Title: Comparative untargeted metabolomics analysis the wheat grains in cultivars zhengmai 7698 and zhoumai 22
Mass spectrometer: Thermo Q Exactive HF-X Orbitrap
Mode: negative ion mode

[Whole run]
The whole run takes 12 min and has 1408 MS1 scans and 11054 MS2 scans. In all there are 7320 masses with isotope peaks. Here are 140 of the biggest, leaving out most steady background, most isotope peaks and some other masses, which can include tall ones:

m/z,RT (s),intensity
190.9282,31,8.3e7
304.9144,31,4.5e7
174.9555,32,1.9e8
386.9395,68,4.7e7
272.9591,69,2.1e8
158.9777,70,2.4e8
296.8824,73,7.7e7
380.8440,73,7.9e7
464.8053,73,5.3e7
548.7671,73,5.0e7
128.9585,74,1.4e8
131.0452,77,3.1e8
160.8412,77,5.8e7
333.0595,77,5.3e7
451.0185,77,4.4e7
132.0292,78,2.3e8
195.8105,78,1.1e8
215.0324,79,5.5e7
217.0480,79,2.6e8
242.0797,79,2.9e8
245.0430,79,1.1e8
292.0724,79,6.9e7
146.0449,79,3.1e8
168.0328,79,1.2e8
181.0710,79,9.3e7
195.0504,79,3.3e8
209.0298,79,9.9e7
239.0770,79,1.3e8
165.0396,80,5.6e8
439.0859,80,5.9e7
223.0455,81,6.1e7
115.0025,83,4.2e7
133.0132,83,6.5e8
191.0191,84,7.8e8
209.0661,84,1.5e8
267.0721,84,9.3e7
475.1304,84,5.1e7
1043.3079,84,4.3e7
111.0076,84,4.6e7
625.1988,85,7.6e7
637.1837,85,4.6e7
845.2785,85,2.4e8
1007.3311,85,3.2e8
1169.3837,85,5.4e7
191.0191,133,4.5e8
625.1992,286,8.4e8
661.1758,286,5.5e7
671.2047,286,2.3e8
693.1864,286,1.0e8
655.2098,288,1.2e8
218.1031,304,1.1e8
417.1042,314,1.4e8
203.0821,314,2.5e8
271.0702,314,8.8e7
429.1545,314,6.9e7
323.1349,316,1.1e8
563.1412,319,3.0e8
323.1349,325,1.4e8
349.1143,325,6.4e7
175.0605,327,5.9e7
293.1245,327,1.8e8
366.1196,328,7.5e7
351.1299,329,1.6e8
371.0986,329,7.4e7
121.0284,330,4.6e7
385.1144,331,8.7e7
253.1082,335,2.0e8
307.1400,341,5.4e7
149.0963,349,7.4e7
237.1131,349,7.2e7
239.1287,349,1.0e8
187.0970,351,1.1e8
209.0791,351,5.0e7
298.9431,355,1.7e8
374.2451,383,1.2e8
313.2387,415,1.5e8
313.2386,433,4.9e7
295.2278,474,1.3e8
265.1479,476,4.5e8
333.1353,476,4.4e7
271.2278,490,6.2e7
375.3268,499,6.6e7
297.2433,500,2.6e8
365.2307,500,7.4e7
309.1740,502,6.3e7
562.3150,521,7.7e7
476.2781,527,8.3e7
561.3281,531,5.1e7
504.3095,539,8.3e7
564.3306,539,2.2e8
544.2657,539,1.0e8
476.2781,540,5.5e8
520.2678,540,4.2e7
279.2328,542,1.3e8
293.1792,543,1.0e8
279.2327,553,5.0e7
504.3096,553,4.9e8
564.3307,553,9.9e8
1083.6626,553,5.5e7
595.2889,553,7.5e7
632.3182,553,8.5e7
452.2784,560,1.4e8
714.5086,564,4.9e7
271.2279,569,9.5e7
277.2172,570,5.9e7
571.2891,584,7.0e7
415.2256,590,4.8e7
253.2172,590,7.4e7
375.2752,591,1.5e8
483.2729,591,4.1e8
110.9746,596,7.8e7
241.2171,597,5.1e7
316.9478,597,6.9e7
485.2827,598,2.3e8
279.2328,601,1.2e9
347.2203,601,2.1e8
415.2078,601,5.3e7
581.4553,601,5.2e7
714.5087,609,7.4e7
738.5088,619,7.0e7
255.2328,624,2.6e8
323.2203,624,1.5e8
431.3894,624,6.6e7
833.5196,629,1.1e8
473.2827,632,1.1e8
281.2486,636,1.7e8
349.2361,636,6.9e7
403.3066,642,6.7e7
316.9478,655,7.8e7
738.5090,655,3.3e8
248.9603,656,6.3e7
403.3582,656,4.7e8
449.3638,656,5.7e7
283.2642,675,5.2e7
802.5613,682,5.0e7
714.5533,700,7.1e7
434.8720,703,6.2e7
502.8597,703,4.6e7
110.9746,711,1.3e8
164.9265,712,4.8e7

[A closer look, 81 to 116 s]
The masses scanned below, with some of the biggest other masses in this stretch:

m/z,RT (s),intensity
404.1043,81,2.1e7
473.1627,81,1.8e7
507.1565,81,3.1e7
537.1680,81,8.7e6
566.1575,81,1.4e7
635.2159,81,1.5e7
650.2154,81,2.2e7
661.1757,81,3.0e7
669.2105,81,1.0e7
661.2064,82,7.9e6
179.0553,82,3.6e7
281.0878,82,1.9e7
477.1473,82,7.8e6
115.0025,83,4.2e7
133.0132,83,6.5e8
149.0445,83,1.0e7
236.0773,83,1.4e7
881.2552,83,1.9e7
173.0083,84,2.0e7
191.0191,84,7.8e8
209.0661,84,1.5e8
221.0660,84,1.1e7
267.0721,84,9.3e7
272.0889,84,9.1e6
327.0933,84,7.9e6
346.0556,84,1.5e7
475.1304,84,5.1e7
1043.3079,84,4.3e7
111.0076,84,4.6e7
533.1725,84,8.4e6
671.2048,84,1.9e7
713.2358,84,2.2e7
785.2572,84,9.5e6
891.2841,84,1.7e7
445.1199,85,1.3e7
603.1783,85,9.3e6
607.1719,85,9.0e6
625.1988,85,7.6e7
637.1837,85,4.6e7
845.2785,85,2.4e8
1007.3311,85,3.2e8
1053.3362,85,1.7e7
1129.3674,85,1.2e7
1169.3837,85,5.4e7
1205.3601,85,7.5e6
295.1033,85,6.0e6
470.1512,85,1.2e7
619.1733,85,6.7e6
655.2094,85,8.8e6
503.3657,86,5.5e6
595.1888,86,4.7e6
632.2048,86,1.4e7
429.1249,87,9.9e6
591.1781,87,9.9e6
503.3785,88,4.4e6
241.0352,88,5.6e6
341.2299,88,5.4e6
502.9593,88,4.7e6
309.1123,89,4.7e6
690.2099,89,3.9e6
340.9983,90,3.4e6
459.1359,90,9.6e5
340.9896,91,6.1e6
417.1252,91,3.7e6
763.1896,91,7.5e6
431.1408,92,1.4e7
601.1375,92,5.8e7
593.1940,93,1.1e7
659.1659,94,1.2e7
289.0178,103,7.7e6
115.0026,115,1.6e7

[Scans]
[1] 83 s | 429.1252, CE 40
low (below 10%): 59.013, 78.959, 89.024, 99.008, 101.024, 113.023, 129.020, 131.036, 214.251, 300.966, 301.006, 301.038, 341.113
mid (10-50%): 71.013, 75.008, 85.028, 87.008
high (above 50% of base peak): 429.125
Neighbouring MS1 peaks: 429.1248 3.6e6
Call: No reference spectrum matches. No confident formula.

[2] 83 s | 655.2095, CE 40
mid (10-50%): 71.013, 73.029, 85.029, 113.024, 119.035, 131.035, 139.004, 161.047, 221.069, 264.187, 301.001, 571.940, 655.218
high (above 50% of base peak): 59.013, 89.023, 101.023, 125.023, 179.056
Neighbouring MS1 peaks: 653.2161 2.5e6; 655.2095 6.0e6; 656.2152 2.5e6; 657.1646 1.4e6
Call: Best ion formula, uncertain: C26H39O19-. Estimated probability 0.83.
Fragment ions: 59.013 C2H3O2-; 71.013 C3H3O2-; 73.029 C3H5O2-; 85.029 C4H5O2-; 89.023 C3H5O3-; 101.023 C4H5O3-; 113.024 C5H5O3-; 119.035 C4H7O4-; 125.023 C6H5O3-; 179.056 C6H11O6-; 264.187 C20H24-•

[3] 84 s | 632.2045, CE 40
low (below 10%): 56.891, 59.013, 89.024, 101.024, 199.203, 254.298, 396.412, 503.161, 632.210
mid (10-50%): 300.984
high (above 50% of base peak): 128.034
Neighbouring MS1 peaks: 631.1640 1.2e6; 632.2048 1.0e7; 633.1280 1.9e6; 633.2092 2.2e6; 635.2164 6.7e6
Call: C23H38NO19- fits the precursor's mass; [M-H]- of C23H39NO19. Structure not assigned.
Fragment ions: 128.034 C5H6NO3-

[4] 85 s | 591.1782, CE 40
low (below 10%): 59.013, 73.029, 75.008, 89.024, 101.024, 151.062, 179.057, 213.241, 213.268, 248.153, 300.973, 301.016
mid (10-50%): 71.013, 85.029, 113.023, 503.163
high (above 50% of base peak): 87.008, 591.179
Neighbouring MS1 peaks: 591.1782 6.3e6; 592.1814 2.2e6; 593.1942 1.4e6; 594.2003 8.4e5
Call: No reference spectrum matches. No confident formula.

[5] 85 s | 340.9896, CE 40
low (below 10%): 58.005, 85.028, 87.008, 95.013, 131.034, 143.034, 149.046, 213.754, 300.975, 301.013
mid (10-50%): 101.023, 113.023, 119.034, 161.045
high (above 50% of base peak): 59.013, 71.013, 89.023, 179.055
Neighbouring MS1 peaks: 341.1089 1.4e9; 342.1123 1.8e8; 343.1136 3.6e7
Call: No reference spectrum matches. No confident formula. The spectrum may be mixed.

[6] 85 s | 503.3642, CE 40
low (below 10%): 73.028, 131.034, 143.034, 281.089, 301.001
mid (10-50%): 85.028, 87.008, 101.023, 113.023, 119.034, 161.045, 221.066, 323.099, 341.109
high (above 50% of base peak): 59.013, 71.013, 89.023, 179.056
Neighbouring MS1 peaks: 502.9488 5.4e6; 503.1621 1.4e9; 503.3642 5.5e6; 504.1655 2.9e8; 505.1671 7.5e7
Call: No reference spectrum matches. No confident formula. The spectrum may be mixed.

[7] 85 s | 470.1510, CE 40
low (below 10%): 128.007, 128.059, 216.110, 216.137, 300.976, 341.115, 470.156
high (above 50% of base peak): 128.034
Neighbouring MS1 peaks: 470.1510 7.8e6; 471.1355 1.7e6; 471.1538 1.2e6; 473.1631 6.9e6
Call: Best ion formula, uncertain: C17H28NO14-. This scan alone may not settle the call. Estimated probability 0.71.
Fragment ions: 128.034 C5H6NO3-
Possible structures for C17H29NO14 [M-H]- (probability): Glycan 6-Sialylgalactose, CC(=O)NC1C(O)CC(OCC2OC(O)C(O)C(O)C2O)(C(=O)O)OC1C(O)C(O)CO, p=17%; NC(CCC(=O)OCC1OC(OC2C(CO)OC(O)C(O)C2O)C(O)C(O)C1O)C(=O)O, p=4%; NC(CCC(=O)OCC1OC(OC2(CO)OC(CO)C(O)C2O)C(O)C(O)C1O)C(=O)O, p=3%; none of these, p=76%

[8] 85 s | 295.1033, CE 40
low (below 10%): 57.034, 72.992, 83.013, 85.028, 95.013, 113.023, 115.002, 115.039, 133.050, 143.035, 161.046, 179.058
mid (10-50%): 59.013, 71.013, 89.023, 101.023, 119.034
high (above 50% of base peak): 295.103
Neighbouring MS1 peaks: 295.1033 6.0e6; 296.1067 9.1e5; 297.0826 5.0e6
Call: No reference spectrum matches. No confident formula. Neutral losses: C6H10O5 to 133.050.

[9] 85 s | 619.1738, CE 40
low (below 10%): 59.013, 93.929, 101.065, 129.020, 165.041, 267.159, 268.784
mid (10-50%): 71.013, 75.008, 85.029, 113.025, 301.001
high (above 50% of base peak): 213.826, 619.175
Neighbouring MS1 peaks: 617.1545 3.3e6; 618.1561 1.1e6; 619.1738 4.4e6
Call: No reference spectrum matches. No confident formula.

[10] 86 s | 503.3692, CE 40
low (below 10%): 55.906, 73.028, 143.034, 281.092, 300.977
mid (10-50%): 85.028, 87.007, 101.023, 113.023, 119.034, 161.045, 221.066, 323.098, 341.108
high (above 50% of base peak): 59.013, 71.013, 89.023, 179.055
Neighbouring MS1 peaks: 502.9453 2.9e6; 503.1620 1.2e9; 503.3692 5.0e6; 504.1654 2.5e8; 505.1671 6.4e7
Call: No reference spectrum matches. No confident formula. The spectrum may be mixed.

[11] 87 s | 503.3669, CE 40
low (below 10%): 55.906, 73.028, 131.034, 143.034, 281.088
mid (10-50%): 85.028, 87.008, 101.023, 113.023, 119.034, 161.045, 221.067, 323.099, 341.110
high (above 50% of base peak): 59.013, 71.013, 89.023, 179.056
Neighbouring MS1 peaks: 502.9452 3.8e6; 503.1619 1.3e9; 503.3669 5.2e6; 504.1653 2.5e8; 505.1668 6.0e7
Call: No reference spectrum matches. No confident formula. The spectrum may be mixed.

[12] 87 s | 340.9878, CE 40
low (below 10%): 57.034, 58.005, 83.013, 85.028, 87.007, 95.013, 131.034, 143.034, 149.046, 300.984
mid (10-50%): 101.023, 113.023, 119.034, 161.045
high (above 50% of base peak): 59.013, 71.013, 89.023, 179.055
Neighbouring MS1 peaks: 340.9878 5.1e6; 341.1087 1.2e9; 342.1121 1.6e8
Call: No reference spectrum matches. No confident formula. The spectrum may be mixed.

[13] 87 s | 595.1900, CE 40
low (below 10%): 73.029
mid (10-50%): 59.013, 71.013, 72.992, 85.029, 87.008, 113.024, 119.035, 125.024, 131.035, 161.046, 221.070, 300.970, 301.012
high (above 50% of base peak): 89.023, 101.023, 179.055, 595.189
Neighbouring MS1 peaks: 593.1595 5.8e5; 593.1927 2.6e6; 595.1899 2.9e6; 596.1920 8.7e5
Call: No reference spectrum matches. No confident formula.

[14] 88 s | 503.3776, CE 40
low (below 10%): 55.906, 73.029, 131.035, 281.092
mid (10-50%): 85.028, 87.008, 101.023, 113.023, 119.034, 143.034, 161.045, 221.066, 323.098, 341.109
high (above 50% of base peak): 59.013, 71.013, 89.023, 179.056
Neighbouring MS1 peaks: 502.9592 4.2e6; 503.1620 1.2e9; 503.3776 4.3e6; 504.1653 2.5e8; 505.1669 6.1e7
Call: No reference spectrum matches. No confident formula. The spectrum may be mixed.

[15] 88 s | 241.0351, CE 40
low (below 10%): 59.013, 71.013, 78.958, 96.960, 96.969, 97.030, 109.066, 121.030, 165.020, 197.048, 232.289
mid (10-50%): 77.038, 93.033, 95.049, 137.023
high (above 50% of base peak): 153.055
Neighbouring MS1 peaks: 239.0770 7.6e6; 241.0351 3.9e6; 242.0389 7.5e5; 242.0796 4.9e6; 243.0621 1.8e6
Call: Best ion formula, uncertain: C10H9O7-. Estimated probability 0.63.
Fragment ions: 77.038 C6H5-; 93.033 C6H5O-; 95.049 C6H7O-; 109.066 C7H9O-; 121.030 C7H5O2-; 137.023 C7H5O3-; 153.055 C8H9O3- (C2O4 lost)

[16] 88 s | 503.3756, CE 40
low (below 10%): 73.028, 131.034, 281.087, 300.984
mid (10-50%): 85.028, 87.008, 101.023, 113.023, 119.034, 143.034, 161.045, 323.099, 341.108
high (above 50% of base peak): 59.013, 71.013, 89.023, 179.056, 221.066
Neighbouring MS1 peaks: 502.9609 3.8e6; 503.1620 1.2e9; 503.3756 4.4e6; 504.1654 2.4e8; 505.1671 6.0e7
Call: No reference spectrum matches. No confident formula. The spectrum may be mixed.

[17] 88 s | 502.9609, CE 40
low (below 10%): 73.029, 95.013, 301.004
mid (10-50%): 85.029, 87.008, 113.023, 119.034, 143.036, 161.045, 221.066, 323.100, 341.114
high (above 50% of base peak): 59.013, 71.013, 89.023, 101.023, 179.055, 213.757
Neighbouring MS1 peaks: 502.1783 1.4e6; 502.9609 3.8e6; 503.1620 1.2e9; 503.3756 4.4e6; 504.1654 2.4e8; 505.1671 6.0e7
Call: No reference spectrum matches. No confident formula. The spectrum may be mixed.

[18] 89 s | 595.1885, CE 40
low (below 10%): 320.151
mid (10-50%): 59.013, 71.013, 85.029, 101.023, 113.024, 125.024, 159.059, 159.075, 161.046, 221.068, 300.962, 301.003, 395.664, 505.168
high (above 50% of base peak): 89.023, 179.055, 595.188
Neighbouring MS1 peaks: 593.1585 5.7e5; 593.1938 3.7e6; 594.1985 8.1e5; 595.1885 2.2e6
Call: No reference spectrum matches. No confident formula.

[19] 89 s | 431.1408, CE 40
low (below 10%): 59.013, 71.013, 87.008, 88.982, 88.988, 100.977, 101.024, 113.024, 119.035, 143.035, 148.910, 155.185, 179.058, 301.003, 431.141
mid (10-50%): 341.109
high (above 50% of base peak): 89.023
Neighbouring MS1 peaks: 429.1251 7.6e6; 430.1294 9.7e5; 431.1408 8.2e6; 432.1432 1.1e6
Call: Best ion formula, uncertain: C15H27O14-. Estimated probability 0.77.
Fragment ions: 89.023 C3H5O3-; 431.141 C15H27O14- (precursor)

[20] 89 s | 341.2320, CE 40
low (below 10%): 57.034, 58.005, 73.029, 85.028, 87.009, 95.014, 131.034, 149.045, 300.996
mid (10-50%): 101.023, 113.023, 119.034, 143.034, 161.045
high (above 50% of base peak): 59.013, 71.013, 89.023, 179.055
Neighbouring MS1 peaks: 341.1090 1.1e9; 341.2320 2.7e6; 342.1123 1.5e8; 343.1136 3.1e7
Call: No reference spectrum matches. No confident formula. The spectrum may be mixed.

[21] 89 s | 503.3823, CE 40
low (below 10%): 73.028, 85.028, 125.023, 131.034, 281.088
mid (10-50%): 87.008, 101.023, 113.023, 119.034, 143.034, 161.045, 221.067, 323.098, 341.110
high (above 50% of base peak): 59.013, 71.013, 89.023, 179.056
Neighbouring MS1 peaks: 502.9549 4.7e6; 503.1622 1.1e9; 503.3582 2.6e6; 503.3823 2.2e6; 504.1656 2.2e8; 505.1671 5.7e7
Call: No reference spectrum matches. No confident formula. The spectrum may be mixed.

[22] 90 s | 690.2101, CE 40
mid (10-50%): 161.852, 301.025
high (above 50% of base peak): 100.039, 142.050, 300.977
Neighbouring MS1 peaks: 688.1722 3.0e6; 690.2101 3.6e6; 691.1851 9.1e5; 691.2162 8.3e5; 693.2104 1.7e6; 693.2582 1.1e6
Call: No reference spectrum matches. No confident formula.

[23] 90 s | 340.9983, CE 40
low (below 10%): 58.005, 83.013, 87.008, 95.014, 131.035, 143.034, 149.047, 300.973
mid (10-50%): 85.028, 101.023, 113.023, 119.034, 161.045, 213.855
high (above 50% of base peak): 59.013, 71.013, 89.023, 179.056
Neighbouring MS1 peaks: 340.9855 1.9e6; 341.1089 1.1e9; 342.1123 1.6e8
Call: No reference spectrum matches. No confident formula. The spectrum may be mixed.

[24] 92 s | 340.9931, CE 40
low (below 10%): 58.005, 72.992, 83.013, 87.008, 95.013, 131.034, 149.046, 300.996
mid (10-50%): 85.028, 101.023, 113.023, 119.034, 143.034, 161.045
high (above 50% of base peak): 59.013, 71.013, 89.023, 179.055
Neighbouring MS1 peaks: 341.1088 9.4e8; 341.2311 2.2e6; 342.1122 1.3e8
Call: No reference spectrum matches. No confident formula. The spectrum may be mixed.

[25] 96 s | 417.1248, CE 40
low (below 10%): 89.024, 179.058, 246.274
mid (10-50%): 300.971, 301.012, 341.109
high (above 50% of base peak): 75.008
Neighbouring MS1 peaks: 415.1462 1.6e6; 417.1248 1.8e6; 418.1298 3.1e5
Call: Best ion formula, uncertain: C14H25O14-. This scan alone may not settle the call. Estimated probability 0.70.
Fragment ions: 75.008 C2H3O3-; 89.024 C3H5O3-

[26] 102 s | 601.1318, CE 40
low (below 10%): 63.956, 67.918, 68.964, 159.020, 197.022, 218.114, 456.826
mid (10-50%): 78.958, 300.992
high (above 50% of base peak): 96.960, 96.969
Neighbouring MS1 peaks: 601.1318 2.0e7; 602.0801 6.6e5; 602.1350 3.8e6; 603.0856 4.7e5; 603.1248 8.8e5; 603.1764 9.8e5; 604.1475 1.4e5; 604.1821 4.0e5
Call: Likely inorganic or metal-containing ion. This scan alone may not settle the call. Estimated probability 0.78.

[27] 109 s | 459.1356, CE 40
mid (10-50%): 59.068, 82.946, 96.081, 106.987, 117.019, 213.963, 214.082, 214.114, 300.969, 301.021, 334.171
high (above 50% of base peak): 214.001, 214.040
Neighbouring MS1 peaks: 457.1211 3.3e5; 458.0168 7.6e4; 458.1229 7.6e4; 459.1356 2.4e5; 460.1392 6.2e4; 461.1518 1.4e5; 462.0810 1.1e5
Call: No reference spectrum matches. No confident formula.

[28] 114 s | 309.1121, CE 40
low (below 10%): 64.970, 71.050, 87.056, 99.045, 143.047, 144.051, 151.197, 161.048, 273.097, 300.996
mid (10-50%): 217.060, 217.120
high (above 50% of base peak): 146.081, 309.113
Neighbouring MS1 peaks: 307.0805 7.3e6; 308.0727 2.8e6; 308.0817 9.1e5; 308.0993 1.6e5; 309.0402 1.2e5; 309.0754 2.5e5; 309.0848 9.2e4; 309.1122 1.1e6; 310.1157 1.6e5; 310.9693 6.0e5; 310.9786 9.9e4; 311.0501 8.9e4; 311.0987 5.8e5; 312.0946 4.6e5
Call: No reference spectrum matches. Candidate ion formulas, none certain: C13H18N4O3P-, score 0.25.

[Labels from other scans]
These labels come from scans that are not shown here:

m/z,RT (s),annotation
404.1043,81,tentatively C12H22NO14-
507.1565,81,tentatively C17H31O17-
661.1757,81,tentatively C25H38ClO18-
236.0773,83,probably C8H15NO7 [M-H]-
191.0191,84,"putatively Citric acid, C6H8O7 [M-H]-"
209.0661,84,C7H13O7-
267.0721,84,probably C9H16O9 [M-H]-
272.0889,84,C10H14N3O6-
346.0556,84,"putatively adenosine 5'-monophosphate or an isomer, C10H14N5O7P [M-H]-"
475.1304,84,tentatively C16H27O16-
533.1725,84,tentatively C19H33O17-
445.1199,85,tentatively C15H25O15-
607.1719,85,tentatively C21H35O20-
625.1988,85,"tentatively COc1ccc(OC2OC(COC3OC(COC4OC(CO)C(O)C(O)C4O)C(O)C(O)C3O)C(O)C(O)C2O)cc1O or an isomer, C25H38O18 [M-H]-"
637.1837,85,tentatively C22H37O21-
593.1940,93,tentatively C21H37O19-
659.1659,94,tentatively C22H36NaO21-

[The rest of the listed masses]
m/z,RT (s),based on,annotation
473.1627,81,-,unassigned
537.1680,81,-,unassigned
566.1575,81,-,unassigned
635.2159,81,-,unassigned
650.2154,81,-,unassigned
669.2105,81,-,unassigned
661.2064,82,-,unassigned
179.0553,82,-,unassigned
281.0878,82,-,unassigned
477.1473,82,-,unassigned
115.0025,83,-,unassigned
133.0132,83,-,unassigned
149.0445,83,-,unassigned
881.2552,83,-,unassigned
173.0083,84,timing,probably [M-H-H2O]- of the molecule that gives 191.0191 (putatively Citric acid)
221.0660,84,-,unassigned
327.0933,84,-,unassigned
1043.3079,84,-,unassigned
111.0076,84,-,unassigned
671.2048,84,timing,probably [M+HCOO]- of the molecule that gives 625.1988 (C25H38O18)
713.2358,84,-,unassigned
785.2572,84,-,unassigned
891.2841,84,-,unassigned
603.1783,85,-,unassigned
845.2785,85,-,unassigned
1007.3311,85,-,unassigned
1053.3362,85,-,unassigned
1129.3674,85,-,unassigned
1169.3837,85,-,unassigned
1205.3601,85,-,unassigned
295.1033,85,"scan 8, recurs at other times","unassigned (perhaps background, or a peak's tail)"
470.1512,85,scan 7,tentatively C17H28NO14-
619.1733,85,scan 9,unassigned
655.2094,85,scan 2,tentatively C26H39O19-
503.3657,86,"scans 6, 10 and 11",unassigned
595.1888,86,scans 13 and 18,unassigned
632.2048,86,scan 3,probably C23H39NO19 [M-H]-
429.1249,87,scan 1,unassigned
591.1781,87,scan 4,unassigned
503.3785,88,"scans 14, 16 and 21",unassigned
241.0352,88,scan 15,tentatively C10H9O7-
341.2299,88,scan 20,unassigned
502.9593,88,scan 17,unassigned
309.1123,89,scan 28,unassigned
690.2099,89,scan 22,unassigned
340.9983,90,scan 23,unassigned
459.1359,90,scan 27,unassigned
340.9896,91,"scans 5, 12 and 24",unassigned
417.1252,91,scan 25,tentatively C14H25O14-
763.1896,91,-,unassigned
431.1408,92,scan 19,tentatively C15H27O14-
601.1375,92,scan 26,probably an inorganic or metal-containing ion
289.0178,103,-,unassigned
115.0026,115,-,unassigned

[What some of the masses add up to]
- At 84 s, 2 masses probably come from one molecule, putatively Citric acid (C6H8O7): 191.0191 [M-H]- and 173.0083 [M-H-H2O]-.
- At 85 s, 2 masses probably come from one molecule, tentatively COc1ccc(OC2OC(COC3OC(COC4OC(CO)C(O)C(O)C4O)C(O)C(O)C3O)C(O)C(O)C2O)cc1O or an isomer (C25H38O18): 625.1988 [M-H]- and 671.2048 [M+HCOO]-.